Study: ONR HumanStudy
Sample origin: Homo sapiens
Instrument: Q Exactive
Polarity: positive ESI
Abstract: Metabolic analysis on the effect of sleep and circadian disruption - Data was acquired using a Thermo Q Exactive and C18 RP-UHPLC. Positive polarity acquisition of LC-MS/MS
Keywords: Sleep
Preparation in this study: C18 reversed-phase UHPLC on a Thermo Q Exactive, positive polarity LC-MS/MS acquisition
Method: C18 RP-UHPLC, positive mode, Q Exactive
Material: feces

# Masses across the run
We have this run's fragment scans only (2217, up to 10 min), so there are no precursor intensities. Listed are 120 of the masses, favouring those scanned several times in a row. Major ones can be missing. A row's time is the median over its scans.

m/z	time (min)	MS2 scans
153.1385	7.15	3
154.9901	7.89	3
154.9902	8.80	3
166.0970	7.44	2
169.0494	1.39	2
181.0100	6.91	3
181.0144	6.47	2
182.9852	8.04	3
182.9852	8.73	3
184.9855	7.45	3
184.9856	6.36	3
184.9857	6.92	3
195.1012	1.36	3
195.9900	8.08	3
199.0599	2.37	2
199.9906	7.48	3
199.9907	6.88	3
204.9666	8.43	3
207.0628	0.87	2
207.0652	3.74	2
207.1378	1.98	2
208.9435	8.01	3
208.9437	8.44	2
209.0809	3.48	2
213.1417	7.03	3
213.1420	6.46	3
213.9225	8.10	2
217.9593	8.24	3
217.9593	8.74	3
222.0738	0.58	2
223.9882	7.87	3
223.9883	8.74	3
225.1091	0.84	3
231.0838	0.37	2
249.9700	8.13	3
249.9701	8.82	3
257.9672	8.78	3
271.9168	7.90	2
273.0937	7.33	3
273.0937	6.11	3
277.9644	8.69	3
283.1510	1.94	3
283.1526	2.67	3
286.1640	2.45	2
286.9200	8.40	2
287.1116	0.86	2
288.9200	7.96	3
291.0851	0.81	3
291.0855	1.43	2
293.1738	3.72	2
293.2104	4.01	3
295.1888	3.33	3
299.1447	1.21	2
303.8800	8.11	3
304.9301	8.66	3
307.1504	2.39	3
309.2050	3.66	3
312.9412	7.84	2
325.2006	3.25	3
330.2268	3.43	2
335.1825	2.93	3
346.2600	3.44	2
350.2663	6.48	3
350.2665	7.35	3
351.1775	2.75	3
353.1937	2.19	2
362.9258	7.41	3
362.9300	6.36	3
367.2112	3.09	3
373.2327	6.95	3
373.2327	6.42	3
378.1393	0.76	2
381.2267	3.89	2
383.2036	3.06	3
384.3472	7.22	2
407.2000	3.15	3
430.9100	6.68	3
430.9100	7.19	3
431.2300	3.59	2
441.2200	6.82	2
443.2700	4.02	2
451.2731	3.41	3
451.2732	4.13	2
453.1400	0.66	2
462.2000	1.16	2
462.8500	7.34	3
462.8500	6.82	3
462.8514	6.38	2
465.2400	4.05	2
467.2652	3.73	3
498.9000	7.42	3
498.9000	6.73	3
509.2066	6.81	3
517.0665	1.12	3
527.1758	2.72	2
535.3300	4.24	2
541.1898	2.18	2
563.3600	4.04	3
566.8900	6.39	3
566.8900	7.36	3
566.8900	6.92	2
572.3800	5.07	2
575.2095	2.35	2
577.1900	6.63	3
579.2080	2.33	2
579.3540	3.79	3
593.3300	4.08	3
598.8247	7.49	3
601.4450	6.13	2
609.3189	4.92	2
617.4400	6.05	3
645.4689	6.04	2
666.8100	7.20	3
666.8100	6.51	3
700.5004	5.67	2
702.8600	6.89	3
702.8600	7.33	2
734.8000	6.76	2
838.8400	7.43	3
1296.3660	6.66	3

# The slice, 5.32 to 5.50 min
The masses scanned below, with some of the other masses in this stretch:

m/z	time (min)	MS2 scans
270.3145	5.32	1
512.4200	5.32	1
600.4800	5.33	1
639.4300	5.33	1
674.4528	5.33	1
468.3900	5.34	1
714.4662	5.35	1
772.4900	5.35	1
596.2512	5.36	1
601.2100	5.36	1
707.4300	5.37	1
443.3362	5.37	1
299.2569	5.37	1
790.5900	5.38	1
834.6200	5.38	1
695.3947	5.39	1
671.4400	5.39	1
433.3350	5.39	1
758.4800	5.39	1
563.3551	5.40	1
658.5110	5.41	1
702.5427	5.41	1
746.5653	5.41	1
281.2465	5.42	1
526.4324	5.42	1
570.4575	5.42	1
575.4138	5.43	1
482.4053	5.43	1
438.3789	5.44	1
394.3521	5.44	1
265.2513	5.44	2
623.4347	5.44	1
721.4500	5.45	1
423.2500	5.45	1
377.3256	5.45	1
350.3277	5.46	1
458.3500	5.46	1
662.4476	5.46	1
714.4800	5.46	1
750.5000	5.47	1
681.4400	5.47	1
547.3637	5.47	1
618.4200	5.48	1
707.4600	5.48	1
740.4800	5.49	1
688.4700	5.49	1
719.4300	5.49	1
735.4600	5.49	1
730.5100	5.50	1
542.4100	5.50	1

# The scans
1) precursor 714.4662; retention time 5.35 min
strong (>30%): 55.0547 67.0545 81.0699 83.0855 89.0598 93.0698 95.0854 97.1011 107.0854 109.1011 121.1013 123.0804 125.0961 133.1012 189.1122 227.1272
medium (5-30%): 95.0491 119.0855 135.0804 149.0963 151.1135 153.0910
Small ions: 109.1011 C8H13+, 107.0854 C8H11+, 97.1011 C7H13+, 95.0854 C7H11+, 81.0699 C6H9+.

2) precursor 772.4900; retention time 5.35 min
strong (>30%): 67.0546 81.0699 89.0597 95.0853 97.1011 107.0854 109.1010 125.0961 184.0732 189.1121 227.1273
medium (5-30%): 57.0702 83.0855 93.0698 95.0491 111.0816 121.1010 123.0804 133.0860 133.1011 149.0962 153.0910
Assigned product ions: 227.1273 C12H19O4+, 184.0732 C5H15NO4P+, 97.1011 C7H13+. Level 3: PC 36:9 | C44H70NO8P | [M+H]+.

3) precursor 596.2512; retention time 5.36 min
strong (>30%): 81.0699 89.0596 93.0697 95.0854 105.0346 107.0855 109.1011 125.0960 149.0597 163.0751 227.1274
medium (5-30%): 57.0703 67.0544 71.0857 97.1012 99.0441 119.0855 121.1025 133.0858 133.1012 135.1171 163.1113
Ion C32H38NO10+, likely [M+NH4]+ of C32H34O10; structure open. This scan alone may not settle the call.

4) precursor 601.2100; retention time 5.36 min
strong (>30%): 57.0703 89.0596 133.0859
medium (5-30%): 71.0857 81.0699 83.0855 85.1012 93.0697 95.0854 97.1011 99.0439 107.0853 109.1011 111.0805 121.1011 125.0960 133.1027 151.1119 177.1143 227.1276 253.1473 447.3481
Appears at about the same time as scan 3, and the two masses fit one molecule, C32H34O10, as [M+NH4]+ there and [M+Na]+ here. Without that clue: Small ions: 95.0854 C7H11+, 89.0596 C4H9O2+, 81.0699 C6H9+, 71.0857 C5H11+, 57.0703 C4H9+. Often a marker: 89.0596 (polyethylene glycol unit); isomers are possible.

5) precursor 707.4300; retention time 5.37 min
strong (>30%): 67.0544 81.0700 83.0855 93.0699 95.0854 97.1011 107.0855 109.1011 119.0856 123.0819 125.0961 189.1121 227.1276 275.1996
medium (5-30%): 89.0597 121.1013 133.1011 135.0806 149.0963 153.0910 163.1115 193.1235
Small ions: 109.1011 C8H13+, 107.0855 C8H11+, 97.1011 C7H13+, 95.0854 C7H11+, 81.0700 C6H9+.

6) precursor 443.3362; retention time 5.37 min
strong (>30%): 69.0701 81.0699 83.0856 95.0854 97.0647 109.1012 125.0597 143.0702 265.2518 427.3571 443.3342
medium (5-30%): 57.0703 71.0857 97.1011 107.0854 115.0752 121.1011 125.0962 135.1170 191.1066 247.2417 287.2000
Tentatively 2-[2-[2-[2-(2-tridecoxyethoxy)ethoxy]ethoxy]ethoxy]ethanol, CCCCCCCCCCCCCOCCOCCOCCOCCOCCO or a related isomer (C23H48O6, [M+Na]+). Another ion of the same compound would help confirm this.

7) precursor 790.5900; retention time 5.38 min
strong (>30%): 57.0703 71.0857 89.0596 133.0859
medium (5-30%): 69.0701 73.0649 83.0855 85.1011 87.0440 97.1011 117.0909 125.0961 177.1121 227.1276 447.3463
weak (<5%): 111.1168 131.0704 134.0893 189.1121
Assigned ions: 133.0859 C6H13O3+, 89.0596 C4H9O2+, 71.0857 C5H11+. Ion C39H84NO14+, likely [M+NH4]+ of C39H80O14; structure open. Class: Organooxygen compounds.
Ranked candidates for C39H80O14 [M+NH4]+: CCCCCCCCCCCCCOCCOCCOCCOCCOCCOCCOCCOCCOCCOCCOCCOCCOCCO: 26% | CC(C)CCCCCCCCCCOCCOCCOCCOCCOCCOCCOCCOCCOCCOCCOCCOCCOCCO: 5% | something else: 69%

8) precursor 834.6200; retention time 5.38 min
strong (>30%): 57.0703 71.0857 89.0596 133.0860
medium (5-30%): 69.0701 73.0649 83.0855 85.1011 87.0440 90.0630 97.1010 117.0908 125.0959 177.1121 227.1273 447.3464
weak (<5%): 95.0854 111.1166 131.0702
Peaks explained: 133.0860 C6H13O3+, 89.0596 C4H9O2+, 71.0857 C5H11+, 57.0703 C4H9+. Ion C41H88NO15+, likely [M+NH4]+ of C41H84O15; structure open.
Ranked candidates for C41H84O15 [M+NH4]+: CCCCCCCCCCCCCOCCOCCOCCOCCOCCOCCOCCOCCOCCOCCOCCOCCOCCOCCO: 28% | CC(C)CCCCCCCCCCOCCOCCOCCOCCOCCOCCOCCOCCOCCOCCOCCOCCOCCOCCO: 6% | something else: 66%

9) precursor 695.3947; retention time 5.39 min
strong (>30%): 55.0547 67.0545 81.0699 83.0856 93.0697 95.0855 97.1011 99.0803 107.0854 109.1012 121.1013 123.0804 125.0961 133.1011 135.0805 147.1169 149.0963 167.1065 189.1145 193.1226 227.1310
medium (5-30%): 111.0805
Small ions: 109.1012 C8H13+, 107.0854 C8H11+, 97.1011 C7H13+, 95.0855 C7H11+, 81.0699 C6H9+.

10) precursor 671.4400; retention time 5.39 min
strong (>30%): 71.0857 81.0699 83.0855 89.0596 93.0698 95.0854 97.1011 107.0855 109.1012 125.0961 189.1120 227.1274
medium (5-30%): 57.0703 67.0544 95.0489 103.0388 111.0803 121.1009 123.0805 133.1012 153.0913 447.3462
Small ions: 107.0855 C8H11+, 97.1011 C7H13+, 95.0854 C7H11+, 93.0698 C7H9+, 81.0699 C6H9+.

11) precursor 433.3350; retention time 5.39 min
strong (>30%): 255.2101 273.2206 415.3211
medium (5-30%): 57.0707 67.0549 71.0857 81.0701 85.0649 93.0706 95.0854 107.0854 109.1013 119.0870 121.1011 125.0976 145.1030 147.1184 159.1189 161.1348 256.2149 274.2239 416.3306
Small ions: 109.1013 C8H13+, 107.0854 C8H11+, 95.0854 C7H11+, 81.0701 C6H9+, 71.0857 C5H11+.

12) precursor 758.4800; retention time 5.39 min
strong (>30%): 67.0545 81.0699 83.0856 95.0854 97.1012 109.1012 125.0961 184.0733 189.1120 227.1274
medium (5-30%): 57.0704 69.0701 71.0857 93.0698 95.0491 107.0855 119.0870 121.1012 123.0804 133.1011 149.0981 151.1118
Small ions: 109.1012 C8H13+, 97.1012 C7H13+, 95.0854 C7H11+, 81.0699 C6H9+, 67.0545 C5H7+.

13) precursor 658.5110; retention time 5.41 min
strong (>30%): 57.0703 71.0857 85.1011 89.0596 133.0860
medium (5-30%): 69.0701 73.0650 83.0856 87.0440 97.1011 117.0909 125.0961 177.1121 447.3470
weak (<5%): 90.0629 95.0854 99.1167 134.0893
Peaks explained: 177.1121 C8H17O4+, 133.0860 C6H13O3+, 89.0596 C4H9O2+, 85.1011 C6H13+, 71.0857 C5H11+, 57.0703 C4H9+. Tentatively C13-Alcohol-10-ethoxylate, CCCCCCCCCCCCCOCCOCCOCCOCCOCCOCCOCCOCCOCCOCCO or a related isomer (C33H68O11, [M+NH4]+).
Ranked candidates for C33H68O11 [M+NH4]+: C13-Alcohol-10-ethoxylate, CCCCCCCCCCCCCOCCOCCOCCOCCOCCOCCOCCOCCOCCOCCO: 38% | CC(C)CCCCCCCCCCOCCOCCOCCOCCOCCOCCOCCOCCOCCOCCO: 4% | something else: 58%

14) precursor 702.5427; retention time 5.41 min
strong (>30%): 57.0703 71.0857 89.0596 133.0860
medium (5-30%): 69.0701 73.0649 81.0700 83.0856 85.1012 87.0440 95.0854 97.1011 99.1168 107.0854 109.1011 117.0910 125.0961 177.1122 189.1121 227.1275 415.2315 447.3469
Small ions: 97.1011 C7H13+, 89.0596 C4H9O2+, 85.1012 C6H13+, 71.0857 C5H11+, 57.0703 C4H9+. Often a marker: 89.0596 (polyethylene glycol unit); isomers are possible.

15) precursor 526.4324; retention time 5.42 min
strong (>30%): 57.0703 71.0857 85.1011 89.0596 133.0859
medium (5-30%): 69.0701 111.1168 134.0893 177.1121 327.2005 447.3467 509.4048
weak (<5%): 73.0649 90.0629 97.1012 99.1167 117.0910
Fragments: 509.4048 C27H57O8+, 85.1011 C6H13+, 71.0857 C5H11+, 57.0703 C4H9+. Tentatively CCCCCCCCCCCCCOCCOCCOCCOCCOCCOCCOCCO or a related isomer (C27H56O8, [M+NH4]+).

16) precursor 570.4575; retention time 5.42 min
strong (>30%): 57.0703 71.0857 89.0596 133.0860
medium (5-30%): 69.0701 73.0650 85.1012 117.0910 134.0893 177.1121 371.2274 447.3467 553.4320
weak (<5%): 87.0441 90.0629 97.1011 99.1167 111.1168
Fragments: 133.0860 C6H13O3+, 89.0596 C4H9O2+. Tentatively CCCCCCCCCCCCCOCCOCCOCCOCCOCCOCCOCCOCCO or a related isomer (C29H60O9, [M+NH4]+).
Ranked candidates for C29H60O9 [M+NH4]+: CCCCCCCCCCCCCOCCOCCOCCOCCOCCOCCOCCOCCO: 41% | CC(C)CCCCCCCCCCOCCOCCOCCOCCOCCOCCOCCOCCO: 10% | something else: 49%

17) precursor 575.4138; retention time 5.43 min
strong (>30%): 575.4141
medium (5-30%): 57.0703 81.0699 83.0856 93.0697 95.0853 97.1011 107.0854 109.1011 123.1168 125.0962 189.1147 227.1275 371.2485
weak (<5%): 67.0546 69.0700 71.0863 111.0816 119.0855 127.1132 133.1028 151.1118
Appears at about the same time as scan 16, and the two masses fit one molecule, C29H60O9, as [M+NH4]+ there and [M+Na]+ here. So this ion is probably C29H60NaO9+.

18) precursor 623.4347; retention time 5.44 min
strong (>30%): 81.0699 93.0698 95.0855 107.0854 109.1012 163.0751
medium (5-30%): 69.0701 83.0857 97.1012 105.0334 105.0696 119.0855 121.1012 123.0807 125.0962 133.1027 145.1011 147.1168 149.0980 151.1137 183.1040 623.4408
Small ions: 109.1012 C8H13+, 107.0854 C8H11+, 95.0855 C7H11+, 93.0698 C7H9+, 81.0699 C6H9+.

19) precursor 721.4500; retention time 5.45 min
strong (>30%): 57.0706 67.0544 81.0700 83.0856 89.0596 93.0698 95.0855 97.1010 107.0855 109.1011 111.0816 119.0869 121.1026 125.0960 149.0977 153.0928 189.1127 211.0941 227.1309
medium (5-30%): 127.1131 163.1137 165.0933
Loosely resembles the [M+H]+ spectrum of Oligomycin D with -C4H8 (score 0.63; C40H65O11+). Small ions: 109.1011 C8H13+, 107.0855 C8H11+, 97.1010 C7H13+, 95.0855 C7H11+, 81.0700 C6H9+.

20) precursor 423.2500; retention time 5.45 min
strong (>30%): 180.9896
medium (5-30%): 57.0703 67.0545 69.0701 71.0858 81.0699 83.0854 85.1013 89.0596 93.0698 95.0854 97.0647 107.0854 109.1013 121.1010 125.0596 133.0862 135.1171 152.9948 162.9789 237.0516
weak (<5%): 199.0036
Fragment formulas: 180.9896 C4H6O6P+, 162.9789 C4H4O5P+, 89.0596 C4H9O2+. Tentatively dibutyl 2-dibutoxyphosphorylbutanedioate, CCCCOC(=O)CC(C(=O)OCCCC)P(=O)(OCCCC)OCCCC or a related isomer (C20H39O7P, [M+H]+).
Ranked candidates for C20H39O7P [M+H]+: dibutyl 2-dibutoxyphosphorylbutanedioate, CCCCOC(=O)CC(C(=O)OCCCC)P(=O)(OCCCC)OCCCC: 38% | (1,4-dioctoxy-1,4-dioxobutan-2-yl)phosphonic acid, CCCCCCCCOC(=O)CC(C(=O)OCCCCCCCC)P(=O)(O)O: 11% | 2-dioctoxyphosphorylbutanedioic acid, CCCCCCCCOP(=O)(OCCCCCCCC)C(CC(=O)O)C(=O)O: 3% | something else: 48%

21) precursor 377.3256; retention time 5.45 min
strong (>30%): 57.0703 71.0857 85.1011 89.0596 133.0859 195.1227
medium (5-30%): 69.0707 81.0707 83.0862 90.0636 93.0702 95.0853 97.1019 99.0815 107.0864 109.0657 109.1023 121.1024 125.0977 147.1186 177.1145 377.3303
Assigned ions: 71.0857 C5H11+, 57.0703 C4H9+. Ion formula C21H45O5+; adduct and structure open.

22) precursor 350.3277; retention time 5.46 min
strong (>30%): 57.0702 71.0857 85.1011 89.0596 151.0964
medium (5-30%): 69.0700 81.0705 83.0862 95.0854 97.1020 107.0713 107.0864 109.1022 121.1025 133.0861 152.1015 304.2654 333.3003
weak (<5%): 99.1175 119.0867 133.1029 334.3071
Fragment formulas: 151.0964 C6H15O4+, 71.0857 C5H11+. Tentatively 2-[2-(2-tridecoxyethoxy)ethoxy]ethanol, CCCCCCCCCCCCCOCCOCCOCCO or a related isomer (C19H40O4, [M+NH4]+). Class: Organooxygen compounds.

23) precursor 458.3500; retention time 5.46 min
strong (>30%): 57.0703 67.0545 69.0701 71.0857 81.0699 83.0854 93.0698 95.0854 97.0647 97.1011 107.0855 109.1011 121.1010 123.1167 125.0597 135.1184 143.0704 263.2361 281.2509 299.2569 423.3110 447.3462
Best ion formula, uncertain: C25H48NO6+. This scan alone may not settle the call.

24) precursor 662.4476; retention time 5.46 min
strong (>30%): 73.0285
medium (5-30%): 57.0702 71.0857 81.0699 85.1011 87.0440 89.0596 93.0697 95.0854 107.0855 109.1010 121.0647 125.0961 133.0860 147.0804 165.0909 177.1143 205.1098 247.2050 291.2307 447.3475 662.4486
Assigned product ions: 89.0596 C4H9O2+, 73.0285 C3H5O2+, 71.0857 C5H11+. Ion C34H64NO11+, likely [M+NH4]+ of C34H60O11; structure open.

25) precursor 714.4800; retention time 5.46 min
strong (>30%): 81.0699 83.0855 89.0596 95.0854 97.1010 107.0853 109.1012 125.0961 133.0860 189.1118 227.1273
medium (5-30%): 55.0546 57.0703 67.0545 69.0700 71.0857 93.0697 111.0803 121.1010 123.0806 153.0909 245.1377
Small ions: 109.1012 C8H13+, 97.1010 C7H13+, 95.0854 C7H11+, 89.0596 C4H9O2+, 81.0699 C6H9+. Often a marker: 89.0596 (polyethylene glycol unit); isomers are possible.

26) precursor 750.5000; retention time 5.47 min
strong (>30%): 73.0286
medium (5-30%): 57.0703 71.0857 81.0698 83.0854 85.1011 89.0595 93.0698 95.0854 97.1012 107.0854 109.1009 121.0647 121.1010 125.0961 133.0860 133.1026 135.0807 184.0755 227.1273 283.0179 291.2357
Best ion formula, uncertain: C42H73NO8P+. This scan alone may not settle the call.

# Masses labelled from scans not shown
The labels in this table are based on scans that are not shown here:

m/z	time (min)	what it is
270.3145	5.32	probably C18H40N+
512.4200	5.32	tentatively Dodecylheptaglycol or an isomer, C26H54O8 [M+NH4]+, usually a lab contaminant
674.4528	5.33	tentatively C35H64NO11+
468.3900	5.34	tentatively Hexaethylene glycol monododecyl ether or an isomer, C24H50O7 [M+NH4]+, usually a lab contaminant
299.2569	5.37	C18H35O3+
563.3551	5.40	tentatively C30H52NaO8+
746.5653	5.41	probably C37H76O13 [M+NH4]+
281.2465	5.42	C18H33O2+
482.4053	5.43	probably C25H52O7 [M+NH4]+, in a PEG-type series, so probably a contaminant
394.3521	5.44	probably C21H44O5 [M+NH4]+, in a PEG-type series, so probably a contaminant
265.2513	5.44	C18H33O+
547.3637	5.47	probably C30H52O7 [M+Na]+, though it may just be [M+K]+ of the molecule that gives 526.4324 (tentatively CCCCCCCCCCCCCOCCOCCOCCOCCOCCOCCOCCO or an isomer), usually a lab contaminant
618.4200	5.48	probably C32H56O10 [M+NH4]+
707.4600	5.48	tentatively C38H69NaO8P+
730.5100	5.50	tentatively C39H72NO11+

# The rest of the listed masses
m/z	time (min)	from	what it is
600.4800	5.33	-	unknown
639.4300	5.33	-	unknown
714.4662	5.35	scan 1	unknown
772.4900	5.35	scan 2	PC 36:9, C44H70NO8P [M+H]+
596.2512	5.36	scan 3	probably C32H34O10 [M+NH4]+
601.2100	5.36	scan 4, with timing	probably [M+Na]+ of the molecule that gives 596.2512 (C32H34O10)
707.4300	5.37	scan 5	unknown
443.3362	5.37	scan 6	tentatively 2-[2-[2-[2-(2-tridecoxyethoxy)ethoxy]ethoxy]ethoxy]ethanol or an isomer, C23H48O6 [M+Na]+, usually a lab contaminant
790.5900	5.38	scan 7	probably C39H80O14 [M+NH4]+
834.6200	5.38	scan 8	probably C41H84O15 [M+NH4]+
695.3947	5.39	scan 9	unknown
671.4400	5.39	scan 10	unknown
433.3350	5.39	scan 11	unknown
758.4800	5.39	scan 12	unknown
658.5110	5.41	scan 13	tentatively C13-Alcohol-10-ethoxylate or an isomer, C33H68O11 [M+NH4]+, usually a lab contaminant
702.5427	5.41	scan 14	unknown
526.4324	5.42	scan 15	tentatively CCCCCCCCCCCCCOCCOCCOCCOCCOCCOCCOCCO or an isomer, C27H56O8 [M+NH4]+, usually a lab contaminant
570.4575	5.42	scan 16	tentatively CCCCCCCCCCCCCOCCOCCOCCOCCOCCOCCOCCOCCO or an isomer, C29H60O9 [M+NH4]+, usually a lab contaminant
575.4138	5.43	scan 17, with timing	probably [M+Na]+ of the molecule that gives 570.4575 (tentatively CCCCCCCCCCCCCOCCOCCOCCOCCOCCOCCOCCOCCO or an isomer), usually a lab contaminant
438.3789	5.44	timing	probably [M+NH4]+ of the molecule that gives 443.3362 (C23H48O6), usually a lab contaminant
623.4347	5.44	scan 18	unknown
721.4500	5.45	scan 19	unknown
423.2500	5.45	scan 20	tentatively dibutyl 2-dibutoxyphosphorylbutanedioate or an isomer, C20H39O7P [M+H]+, usually a lab contaminant
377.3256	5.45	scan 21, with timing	probably [M+H]+ of the molecule that gives 394.3521 (C21H44O5), in a PEG-type series, so probably a contaminant
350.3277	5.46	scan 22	tentatively 2-[2-(2-tridecoxyethoxy)ethoxy]ethanol or an isomer, C19H40O4 [M+NH4]+, usually a lab contaminant
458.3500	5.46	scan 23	tentatively C25H48NO6+
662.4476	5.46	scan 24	probably C34H60O11 [M+NH4]+
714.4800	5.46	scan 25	unknown
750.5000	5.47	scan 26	tentatively C42H73NO8P+
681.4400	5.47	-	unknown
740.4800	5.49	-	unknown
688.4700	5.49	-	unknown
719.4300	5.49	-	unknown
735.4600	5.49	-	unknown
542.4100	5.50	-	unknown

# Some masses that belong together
- At 5.36 min, 2 masses probably come from one molecule, C32H34O10: 596.2512 [M+NH4]+ and 601.2100 [M+Na]+.
- At 5.37 min, 2 masses probably come from one molecule, tentatively 2-[2-[2-[2-(2-tridecoxyethoxy)ethoxy]ethoxy]ethoxy]ethanol or an isomer (C23H48O6), usually a lab contaminant: 443.3362 [M+Na]+ and 438.3789 [M+NH4]+.
- At 5.42 min, 2 masses probably come from one molecule, tentatively CCCCCCCCCCCCCOCCOCCOCCOCCOCCOCCOCCOCCO or an isomer (C29H60O9), usually a lab contaminant: 570.4575 [M+NH4]+ and 575.4138 [M+Na]+.
- At 5.44 min, 2 masses probably come from one molecule, C21H44O5, in a PEG-type series, so probably a contaminant: 394.3521 [M+NH4]+ and 377.3256 [M+H]+.